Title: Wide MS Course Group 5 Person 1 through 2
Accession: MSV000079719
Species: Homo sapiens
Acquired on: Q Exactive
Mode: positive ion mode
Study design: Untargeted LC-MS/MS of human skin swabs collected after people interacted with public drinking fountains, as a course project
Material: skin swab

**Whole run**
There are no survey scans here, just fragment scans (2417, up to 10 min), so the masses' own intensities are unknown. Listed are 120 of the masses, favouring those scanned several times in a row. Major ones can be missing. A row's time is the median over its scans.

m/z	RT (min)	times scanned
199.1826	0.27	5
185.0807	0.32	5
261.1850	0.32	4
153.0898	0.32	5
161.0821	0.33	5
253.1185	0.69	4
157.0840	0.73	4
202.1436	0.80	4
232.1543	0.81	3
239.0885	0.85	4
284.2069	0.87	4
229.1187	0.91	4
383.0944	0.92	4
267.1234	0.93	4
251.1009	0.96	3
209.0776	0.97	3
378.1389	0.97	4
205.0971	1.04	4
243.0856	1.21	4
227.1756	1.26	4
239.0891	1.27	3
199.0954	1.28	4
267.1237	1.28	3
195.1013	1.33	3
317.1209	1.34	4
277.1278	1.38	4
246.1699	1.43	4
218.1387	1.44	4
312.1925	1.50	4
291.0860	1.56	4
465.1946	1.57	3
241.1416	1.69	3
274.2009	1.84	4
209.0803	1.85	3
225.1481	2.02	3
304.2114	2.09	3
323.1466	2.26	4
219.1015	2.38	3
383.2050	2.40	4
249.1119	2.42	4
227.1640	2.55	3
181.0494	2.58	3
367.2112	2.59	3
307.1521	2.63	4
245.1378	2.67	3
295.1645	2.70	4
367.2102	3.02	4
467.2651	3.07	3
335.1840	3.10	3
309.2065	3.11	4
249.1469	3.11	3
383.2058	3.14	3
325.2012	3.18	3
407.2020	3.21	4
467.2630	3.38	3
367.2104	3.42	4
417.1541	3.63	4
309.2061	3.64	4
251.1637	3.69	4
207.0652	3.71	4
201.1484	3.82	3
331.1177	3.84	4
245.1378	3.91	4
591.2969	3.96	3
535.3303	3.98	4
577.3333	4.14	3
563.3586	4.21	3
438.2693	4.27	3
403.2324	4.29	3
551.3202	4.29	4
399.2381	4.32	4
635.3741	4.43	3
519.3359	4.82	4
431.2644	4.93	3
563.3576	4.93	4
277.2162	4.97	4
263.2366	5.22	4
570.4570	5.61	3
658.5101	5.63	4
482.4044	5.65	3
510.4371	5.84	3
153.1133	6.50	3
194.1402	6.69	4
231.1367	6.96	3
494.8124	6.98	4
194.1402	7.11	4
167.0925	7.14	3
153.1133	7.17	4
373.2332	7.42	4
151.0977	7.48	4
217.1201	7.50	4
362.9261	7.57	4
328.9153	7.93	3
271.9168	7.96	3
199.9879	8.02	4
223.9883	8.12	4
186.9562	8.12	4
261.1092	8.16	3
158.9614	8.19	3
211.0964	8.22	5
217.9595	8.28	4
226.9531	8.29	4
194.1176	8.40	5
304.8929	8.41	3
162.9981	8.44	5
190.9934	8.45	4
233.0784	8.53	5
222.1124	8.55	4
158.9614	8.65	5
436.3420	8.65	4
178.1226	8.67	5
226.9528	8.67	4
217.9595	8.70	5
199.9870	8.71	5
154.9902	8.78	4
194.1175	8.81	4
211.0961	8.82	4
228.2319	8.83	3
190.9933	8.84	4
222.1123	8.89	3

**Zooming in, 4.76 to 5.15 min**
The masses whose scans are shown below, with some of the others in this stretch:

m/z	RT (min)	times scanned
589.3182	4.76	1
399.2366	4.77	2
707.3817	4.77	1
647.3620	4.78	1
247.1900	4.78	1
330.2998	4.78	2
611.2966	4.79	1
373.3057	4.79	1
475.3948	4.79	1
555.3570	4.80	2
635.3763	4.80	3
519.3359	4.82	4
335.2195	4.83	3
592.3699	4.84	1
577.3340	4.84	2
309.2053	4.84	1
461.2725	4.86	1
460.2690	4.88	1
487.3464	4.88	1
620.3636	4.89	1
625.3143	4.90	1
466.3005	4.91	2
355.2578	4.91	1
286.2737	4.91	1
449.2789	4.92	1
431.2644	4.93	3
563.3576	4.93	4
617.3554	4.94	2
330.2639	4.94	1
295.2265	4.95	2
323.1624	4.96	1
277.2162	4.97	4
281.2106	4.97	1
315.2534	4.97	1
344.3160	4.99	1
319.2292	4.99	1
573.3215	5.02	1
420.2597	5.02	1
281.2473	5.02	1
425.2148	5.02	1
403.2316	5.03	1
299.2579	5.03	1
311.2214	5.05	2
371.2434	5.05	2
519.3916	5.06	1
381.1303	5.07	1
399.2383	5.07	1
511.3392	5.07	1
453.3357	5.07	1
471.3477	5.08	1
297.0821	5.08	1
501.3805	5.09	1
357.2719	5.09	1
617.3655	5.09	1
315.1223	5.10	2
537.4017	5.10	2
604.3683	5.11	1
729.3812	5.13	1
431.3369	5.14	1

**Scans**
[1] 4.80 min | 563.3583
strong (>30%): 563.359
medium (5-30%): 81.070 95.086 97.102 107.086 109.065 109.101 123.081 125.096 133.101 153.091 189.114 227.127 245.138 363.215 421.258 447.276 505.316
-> Tentative formulas, best first: C32H51O8+ 0.88; C33H47N4O4+ 0.10. Assuming C32H51O8+: assigned ions: 505.316 C29H45O7+, 447.276 C26H39O6+, 421.258 C24H37O6+, 245.138 C12H21O5+, 227.127 C12H19O4+, 153.091 C9H13O2+, 133.101 C10H13+, 109.101 C8H13+, 109.065 C7H9O+, 107.086 C8H11+, 97.102 C7H13+, 95.086 C7H11+, 81.070 C6H9+.

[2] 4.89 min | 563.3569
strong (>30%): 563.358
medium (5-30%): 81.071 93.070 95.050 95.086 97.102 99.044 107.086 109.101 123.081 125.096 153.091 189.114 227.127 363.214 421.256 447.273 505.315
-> Best ion formula, uncertain: C30H52NaO8+. The call may need more than this one scan.
Peak assignments: 81.071 C6H9+; 93.070 C7H9+; 95.050 C6H7O+; 95.086 C7H11+; 97.102 C7H13+; 99.044 C5H7O2+; 107.086 C8H11+; 109.101 C8H13+; 153.091 C9H13O2+; 227.127 C12H19O4+; 363.214 C19H32NaO5+; 421.256 C22H38NaO6+; 447.273 C24H40NaO6+; 563.358 C30H52NaO8+ precursor

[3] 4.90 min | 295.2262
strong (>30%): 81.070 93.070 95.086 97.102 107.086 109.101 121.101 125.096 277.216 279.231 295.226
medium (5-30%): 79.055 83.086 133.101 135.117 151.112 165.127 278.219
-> Composition C18H31O3+; not identified further.
Peak assignments: 79.055 C6H7+; 81.070 C6H9+; 83.086 C6H11+; 93.070 C7H9+; 95.086 C7H11+; 97.102 C7H13+; 107.086 C8H11+; 109.101 C8H13+; 121.101 C9H13+; 133.101 C10H13+; 135.117 C10H15+; 151.112 C10H15O+; 165.127 C11H17O+; 277.216 C18H29O2+ (H2O lost); 295.226 C18H31O3+ precursor

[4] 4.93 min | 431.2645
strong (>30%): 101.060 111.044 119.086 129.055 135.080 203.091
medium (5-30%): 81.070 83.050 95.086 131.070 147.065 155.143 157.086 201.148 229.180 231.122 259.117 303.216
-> Likely formula C22H38O8 ([M+H]+, ion C22H39O8+).
Peak assignments: 81.070 C6H9+; 83.050 C5H7O+; 95.086 C7H11+; 101.060 C5H9O2+; 111.044 C6H7O2+; 119.086 C9H11+; 129.055 C6H9O3+; 131.070 C6H11O3+; 135.080 C9H11O+; 147.065 C6H11O4+; 155.143 C10H19O+; 157.086 C8H13O3+; 201.148 C11H21O3+; 203.091 C9H15O5+; 229.180 C13H25O3+; 231.122 C11H19O5+; 259.117 C12H19O6+; 303.216 C16H31O5+

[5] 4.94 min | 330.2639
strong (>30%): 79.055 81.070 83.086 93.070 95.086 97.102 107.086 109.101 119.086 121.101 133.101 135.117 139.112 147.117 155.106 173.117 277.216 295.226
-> Likely formula C18H32O4 ([M+NH4]+, ion C18H36NO4+).
Peak assignments: 79.055 C6H7+; 81.070 C6H9+; 83.086 C6H11+; 93.070 C7H9+; 95.086 C7H11+; 97.102 C7H13+; 107.086 C8H11+; 109.101 C8H13+; 119.086 C9H11+; 121.101 C9H13+; 133.101 C10H13+; 135.117 C10H15+; 139.112 C9H15O+; 147.117 C11H15+; 155.106 C9H15O2+; 173.117 C9H17O3+; 277.216 C18H29O2+ (2 H2O + NH3 lost); 295.226 C18H31O3+ (H2O + NH3 lost)

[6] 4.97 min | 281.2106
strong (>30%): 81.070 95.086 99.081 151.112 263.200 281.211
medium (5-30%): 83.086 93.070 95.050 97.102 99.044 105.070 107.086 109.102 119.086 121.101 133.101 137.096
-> Composition C17H29O3+; not identified further.
Peak assignments: 81.070 C6H9+; 83.086 C6H11+; 93.070 C7H9+; 95.050 C6H7O+; 95.086 C7H11+; 97.102 C7H13+; 99.044 C5H7O2+; 99.081 C6H11O+; 105.070 C8H9+; 107.086 C8H11+; 109.102 C8H13+; 119.086 C9H11+; 121.101 C9H13+; 133.101 C10H13+; 137.096 C9H13O+; 151.112 C10H15O+; 263.200 C17H27O2+ (H2O lost); 281.211 C17H29O3+ precursor

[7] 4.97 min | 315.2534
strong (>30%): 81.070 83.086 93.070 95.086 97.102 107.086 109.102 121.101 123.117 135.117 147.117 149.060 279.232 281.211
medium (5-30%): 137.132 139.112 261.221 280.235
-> Likely formula C18H34O4 ([M+H]+, ion C18H35O4+).
Peak assignments: 81.070 C6H9+; 83.086 C6H11+; 93.070 C7H9+; 95.086 C7H11+; 97.102 C7H13+; 107.086 C8H11+; 109.102 C8H13+; 121.101 C9H13+; 123.117 C9H15+; 135.117 C10H15+; 137.132 C10H17+; 139.112 C9H15O+; 147.117 C11H15+; 261.221 C18H29O+ (3 H2O lost); 279.232 C18H31O2+ (2 H2O lost); 281.211 C17H29O3+
Possible structures for C18H34O4 [M+H]+ (probability): 10% 18-hydroxy-(9,10)-epoxy-octadecanoate, O=C(O)CCCCCCCC1OC1CCCCCCCCO; 90% none of these

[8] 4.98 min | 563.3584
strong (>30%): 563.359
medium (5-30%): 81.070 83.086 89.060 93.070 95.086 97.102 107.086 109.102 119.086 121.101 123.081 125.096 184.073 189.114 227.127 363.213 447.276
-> Tentative formulas, best first: C32H51O8+ 0.78. Assuming C32H51O8+: assigned ions: 447.276 C26H39O6+, 227.127 C12H19O4+, 121.101 C9H13+, 119.086 C9H11+, 109.102 C8H13+, 107.086 C8H11+, 97.102 C7H13+, 95.086 C7H11+, 93.070 C7H9+, 83.086 C6H11+, 81.070 C6H9+.

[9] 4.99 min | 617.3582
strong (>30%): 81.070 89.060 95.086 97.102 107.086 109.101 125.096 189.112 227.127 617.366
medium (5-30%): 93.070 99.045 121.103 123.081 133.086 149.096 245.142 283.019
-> Low-mass fragments fit 109.101 C8H13+, 107.086 C8H11+, 99.045 C5H7O2+, 97.102 C7H13+, 95.086 C7H11+, 93.070 C7H9+, 89.060 C4H9O2+, 81.070 C6H9+.

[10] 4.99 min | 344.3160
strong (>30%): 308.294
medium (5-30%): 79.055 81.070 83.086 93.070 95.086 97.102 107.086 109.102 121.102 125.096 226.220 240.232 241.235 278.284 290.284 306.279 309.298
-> Likely formula C20H41NO3 ([M+H]+, ion C20H42NO3+).
Peak assignments: 79.055 C6H7+; 81.070 C6H9+; 83.086 C6H11+; 93.070 C7H9+; 95.086 C7H11+; 97.102 C7H13+; 107.086 C8H11+; 109.102 C8H13+; 121.102 C9H13+; 240.232 C15H30NO+; 278.284 C19H36N+; 290.284 C20H36N+ (3 H2O lost); 308.294 C20H38NO+ (2 H2O lost)

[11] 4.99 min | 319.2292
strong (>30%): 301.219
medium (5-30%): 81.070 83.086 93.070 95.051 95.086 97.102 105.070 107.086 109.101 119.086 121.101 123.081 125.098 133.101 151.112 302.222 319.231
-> Tentative formulas, best first: C17H35O3S+ 0.84. If right, neutral C17H34O3S, [M+H]+. Assuming C17H35O3S+: assigned product ions: 301.219 C17H33O2S+, 151.112 C10H15O+, 133.101 C10H13+, 121.101 C9H13+, 119.086 C9H11+, 109.101 C8H13+, 107.086 C8H11+, 105.070 C8H9+, 97.102 C7H13+, 95.086 C7H11+, 93.070 C7H9+, 83.086 C6H11+, 81.070 C6H9+. Mass differences fit H2O to 301.219.

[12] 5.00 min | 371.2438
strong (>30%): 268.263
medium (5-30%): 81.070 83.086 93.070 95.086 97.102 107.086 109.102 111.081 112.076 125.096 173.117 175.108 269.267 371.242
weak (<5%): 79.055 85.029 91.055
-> Likely formula C20H34O6 ([M+H]+, ion C20H35O6+). Some main peaks are unassigned, so the spectrum may be mixed.

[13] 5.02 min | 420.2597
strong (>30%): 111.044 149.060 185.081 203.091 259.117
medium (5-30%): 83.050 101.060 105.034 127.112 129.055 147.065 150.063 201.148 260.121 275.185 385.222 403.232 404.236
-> Likely formula C20H34O8 ([M+NH4]+, ion C20H38NO8+).
Peak assignments: 83.050 C5H7O+; 101.060 C5H9O2+; 105.034 C7H5O+; 111.044 C6H7O2+; 127.112 C8H15O+; 129.055 C6H9O3+; 147.065 C6H11O4+; 149.060 C9H9O2+; 185.081 C9H13O4+; 201.148 C11H21O3+; 203.091 C9H15O5+; 259.117 C12H19O6+; 275.185 C14H27O5+; 385.222 C20H33O7+ (H2O + NH3 lost); 403.232 C20H35O8+ (NH3 lost)

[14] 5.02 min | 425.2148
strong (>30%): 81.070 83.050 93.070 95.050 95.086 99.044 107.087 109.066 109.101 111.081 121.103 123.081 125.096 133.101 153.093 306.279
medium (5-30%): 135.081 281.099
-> Appears at about the same time as scan 13, and together they fit one molecule, C20H34O8, as [M+NH4]+ there and [M+Na]+ here. Going by this scan only: Low-mass fragments fit 135.081 C9H11O+, 133.101 C10H13+, 111.081 C7H11O+, 109.101 C8H13+, 99.044 C5H7O2+, 95.086 C7H11+, 95.050 C6H7O+, 93.070 C7H9+, 83.050 C5H7O+, 81.070 C6H9+.

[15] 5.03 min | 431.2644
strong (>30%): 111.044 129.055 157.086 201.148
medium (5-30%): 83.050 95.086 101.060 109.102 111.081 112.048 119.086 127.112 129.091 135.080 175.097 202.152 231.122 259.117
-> Likely formula C22H38O8 ([M+H]+, ion C22H39O8+).
Peak assignments: 83.050 C5H7O+; 95.086 C7H11+; 101.060 C5H9O2+; 109.102 C8H13+; 111.044 C6H7O2+; 111.081 C7H11O+; 119.086 C9H11+; 127.112 C8H15O+; 129.055 C6H9O3+; 129.091 C7H13O2+; 135.080 C9H11O+; 157.086 C8H13O3+; 175.097 C8H15O4+; 201.148 C11H21O3+; 231.122 C11H19O5+; 259.117 C12H19O6+

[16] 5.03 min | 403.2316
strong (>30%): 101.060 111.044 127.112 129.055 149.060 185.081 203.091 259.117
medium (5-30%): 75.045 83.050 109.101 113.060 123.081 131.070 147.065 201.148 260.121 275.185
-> Composition C20H35O8+; not identified further.
Peak assignments: 75.045 C3H7O2+; 83.050 C5H7O+; 101.060 C5H9O2+; 109.101 C8H13+; 111.044 C6H7O2+; 113.060 C6H9O2+; 127.112 C8H15O+; 129.055 C6H9O3+; 131.070 C6H11O3+; 147.065 C6H11O4+; 149.060 C9H9O2+; 185.081 C9H13O4+; 201.148 C11H21O3+; 203.091 C9H15O5+; 259.117 C12H19O6+; 275.185 C14H27O5+

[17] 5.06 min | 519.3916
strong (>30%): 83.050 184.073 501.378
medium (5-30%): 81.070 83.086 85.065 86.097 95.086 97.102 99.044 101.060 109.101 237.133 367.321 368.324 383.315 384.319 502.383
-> Low-mass fragments fit 109.101 C8H13+, 101.060 C5H9O2+, 99.044 C5H7O2+, 97.102 C7H13+, 95.086 C7H11+, 86.097 C5H12N+, 85.065 C5H9O+, 83.086 C6H11+, 83.050 C5H7O+, 81.070 C6H9+.

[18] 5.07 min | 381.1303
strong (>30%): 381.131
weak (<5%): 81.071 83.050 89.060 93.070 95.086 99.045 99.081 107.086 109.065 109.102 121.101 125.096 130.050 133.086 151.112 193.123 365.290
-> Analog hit: Gibberellin A4&A7 | C=C1CC23CC1CCC2C12C=CC(O)C(C)(C(=O)O1)C2C3C(=O)O | [M+Na]+ | delta +27.9949 | +CO. Likely C20H22O6, observed as [M+Na]+. The scaffold is a hypothesis.
Peak assignments: 81.071 C6H9+; 83.050 C5H7O+; 89.060 C4H9O2+; 93.070 C7H9+; 95.086 C7H11+; 99.045 C5H7O2+; 99.081 C6H11O+; 107.086 C8H11+; 109.065 C7H9O+; 109.102 C8H13+; 121.101 C9H13+; 151.112 C10H15O+; 381.131 C20H22NaO6+ precursor

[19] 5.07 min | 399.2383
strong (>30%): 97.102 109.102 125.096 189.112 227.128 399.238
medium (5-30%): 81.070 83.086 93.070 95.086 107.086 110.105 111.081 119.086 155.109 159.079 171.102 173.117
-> Likely formula C21H34O7 ([M+H]+, ion C21H35O7+).
Peak assignments: 81.070 C6H9+; 83.086 C6H11+; 93.070 C7H9+; 95.086 C7H11+; 97.102 C7H13+; 107.086 C8H11+; 109.102 C8H13+; 111.081 C7H11O+; 119.086 C9H11+; 171.102 C9H15O3+; 173.117 C9H17O3+; 189.112 C9H17O4+; 227.128 C12H19O4+; 399.238 C21H35O7+ precursor

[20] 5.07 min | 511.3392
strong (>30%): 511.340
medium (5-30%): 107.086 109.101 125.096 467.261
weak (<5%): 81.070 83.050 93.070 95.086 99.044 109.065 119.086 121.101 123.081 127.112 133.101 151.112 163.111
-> Best ion formula, uncertain: C30H48NaO5+.
Peak assignments: 81.070 C6H9+; 83.050 C5H7O+; 93.070 C7H9+; 95.086 C7H11+; 99.044 C5H7O2+; 107.086 C8H11+; 109.065 C7H9O+; 109.101 C8H13+; 119.086 C9H11+; 121.101 C9H13+; 127.112 C8H15O+; 133.101 C10H13+; 151.112 C10H15O+; 163.111 C11H15O+; 511.340 C30H48NaO5+ precursor

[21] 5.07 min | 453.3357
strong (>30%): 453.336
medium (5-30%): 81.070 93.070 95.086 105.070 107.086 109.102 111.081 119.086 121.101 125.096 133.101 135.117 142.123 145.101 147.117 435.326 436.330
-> Composition C30H45O3+; not identified further.
Peak assignments: 81.070 C6H9+; 93.070 C7H9+; 95.086 C7H11+; 105.070 C8H9+; 107.086 C8H11+; 109.102 C8H13+; 111.081 C7H11O+; 119.086 C9H11+; 121.101 C9H13+; 133.101 C10H13+; 135.117 C10H15+; 145.101 C11H13+; 147.117 C11H15+; 435.326 C30H43O2+ (H2O lost); 453.336 C30H45O3+ precursor

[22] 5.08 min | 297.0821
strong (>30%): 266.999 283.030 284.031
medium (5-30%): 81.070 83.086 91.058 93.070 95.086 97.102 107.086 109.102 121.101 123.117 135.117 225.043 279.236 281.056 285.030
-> Low-mass fragments fit 95.086 C7H11+, 93.070 C7H9+, 83.086 C6H11+, 81.070 C6H9+.

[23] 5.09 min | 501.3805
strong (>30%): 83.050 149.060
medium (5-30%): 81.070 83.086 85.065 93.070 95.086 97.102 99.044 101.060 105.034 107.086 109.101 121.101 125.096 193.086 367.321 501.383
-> Low-mass fragments fit 121.101 C9H13+, 109.101 C8H13+, 107.086 C8H11+, 101.060 C5H9O2+, 99.044 C5H7O2+, 97.102 C7H13+, 95.086 C7H11+, 93.070 C7H9+, 85.065 C5H9O+, 83.086 C6H11+, 83.050 C5H7O+, 81.070 C6H9+.

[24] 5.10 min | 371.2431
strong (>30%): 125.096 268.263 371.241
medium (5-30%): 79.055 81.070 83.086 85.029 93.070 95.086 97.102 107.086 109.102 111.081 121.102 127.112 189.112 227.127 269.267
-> Likely formula C20H34O6 ([M+H]+, ion C20H35O6+).
Peak assignments: 79.055 C6H7+; 81.070 C6H9+; 83.086 C6H11+; 85.029 C4H5O2+; 93.070 C7H9+; 95.086 C7H11+; 97.102 C7H13+; 107.086 C8H11+; 109.102 C8H13+; 111.081 C7H11O+; 121.102 C9H13+; 127.112 C8H15O+; 189.112 C9H17O4+; 227.127 C12H19O4+; 371.241 C20H35O6+ precursor

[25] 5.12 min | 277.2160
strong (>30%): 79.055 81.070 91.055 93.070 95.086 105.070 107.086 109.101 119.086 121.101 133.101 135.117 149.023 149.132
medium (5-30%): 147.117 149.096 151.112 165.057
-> Comes out with scan 5, and the two masses fit one molecule, C18H32O4, as [M+NH4]+ there and [M+H-2H2O]+ here. Without that clue: [M+H-H2O]+ of C18H30O3. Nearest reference: FA 18:3;O; the fit is partial.
Peak assignments: 79.055 C6H7+; 81.070 C6H9+; 91.055 C7H7+; 93.070 C7H9+; 95.086 C7H11+; 105.070 C8H9+; 107.086 C8H11+; 109.101 C8H13+; 119.086 C9H11+; 121.101 C9H13+; 133.101 C10H13+; 135.117 C10H15+; 147.117 C11H15+; 149.132 C11H17+

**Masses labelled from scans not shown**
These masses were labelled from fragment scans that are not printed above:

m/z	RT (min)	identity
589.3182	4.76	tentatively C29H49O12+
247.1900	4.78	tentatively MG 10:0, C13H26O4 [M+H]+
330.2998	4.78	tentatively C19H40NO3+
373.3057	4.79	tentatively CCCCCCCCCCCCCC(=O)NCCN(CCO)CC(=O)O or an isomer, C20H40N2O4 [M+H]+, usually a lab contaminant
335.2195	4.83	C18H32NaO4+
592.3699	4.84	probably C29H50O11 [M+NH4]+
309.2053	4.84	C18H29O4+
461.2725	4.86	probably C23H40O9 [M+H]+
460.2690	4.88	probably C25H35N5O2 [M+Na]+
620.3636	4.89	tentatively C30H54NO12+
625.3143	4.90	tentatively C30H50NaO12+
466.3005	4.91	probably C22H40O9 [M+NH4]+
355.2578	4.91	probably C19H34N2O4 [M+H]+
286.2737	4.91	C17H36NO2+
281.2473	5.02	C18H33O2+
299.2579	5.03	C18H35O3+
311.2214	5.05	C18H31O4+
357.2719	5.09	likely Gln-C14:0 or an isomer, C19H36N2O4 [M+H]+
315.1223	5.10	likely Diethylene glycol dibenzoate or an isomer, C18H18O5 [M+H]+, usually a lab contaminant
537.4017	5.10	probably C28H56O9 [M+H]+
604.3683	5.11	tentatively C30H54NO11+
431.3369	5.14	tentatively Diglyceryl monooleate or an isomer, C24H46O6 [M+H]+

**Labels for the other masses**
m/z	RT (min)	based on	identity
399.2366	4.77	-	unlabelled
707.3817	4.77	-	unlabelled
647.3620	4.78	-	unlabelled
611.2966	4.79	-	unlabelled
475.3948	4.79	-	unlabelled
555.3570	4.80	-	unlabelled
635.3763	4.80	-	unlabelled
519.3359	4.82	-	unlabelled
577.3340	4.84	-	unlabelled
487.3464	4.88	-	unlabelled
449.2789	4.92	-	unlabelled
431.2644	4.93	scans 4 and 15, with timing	probably [M+H-H2O]+ of the molecule that gives 466.3005 (C22H40O9)
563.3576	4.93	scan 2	tentatively C30H52NaO8+
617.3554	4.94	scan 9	unlabelled
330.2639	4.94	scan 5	probably C18H32O4 [M+NH4]+
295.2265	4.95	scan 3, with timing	probably [M+H]+ of the molecule that gives 277.2162 (tentatively FA 18:3;O or an isomer)
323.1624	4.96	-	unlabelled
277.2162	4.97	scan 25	tentatively FA 18:3;O or an isomer, C18H30O3 [M+H-H2O]+
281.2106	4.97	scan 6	C17H29O3+
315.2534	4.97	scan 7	probably C18H34O4 [M+H]+
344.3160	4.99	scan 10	probably C20H41NO3 [M+H]+
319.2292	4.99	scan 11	unlabelled
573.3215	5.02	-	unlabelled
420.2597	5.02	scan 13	probably C20H34O8 [M+NH4]+
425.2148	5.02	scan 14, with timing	probably [M+Na]+ of the molecule that gives 420.2597 (C20H34O8)
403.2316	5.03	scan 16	C20H35O8+
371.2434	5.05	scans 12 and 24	probably C20H34O6 [M+H]+ (the spectrum may be mixed)
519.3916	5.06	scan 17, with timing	probably [M+H-H2O]+ of the molecule that gives 537.4017 (C28H56O9)
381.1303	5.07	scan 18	probably C20H22O6 [M+Na]+
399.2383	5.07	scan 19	probably C21H34O7 [M+H]+
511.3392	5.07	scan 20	tentatively C30H48NaO5+
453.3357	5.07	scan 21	C30H45O3+
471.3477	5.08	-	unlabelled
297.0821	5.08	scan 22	unlabelled
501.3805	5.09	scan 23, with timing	probably [M+H-2H2O]+ of the molecule that gives 537.4017 (C28H56O9)
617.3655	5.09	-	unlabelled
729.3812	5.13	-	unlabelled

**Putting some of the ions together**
- At 4.91 min, 2 masses probably come from one molecule, C22H40O9: 466.3005 [M+NH4]+ and 431.2644 [M+H-H2O]+.
- At 4.97 min, 2 masses probably come from one molecule, tentatively FA 18:3;O or an isomer (C18H30O3): 277.2162 [M+H-H2O]+ and 295.2265 [M+H]+.
- At 5.02 min, 2 masses probably come from one molecule, C20H34O8: 420.2597 [M+NH4]+ and 425.2148 [M+Na]+.
- At 5.10 min, 3 masses probably come from one molecule, C28H56O9: 537.4017 [M+H]+, 519.3916 [M+H-H2O]+ and 501.3805 [M+H-2H2O]+.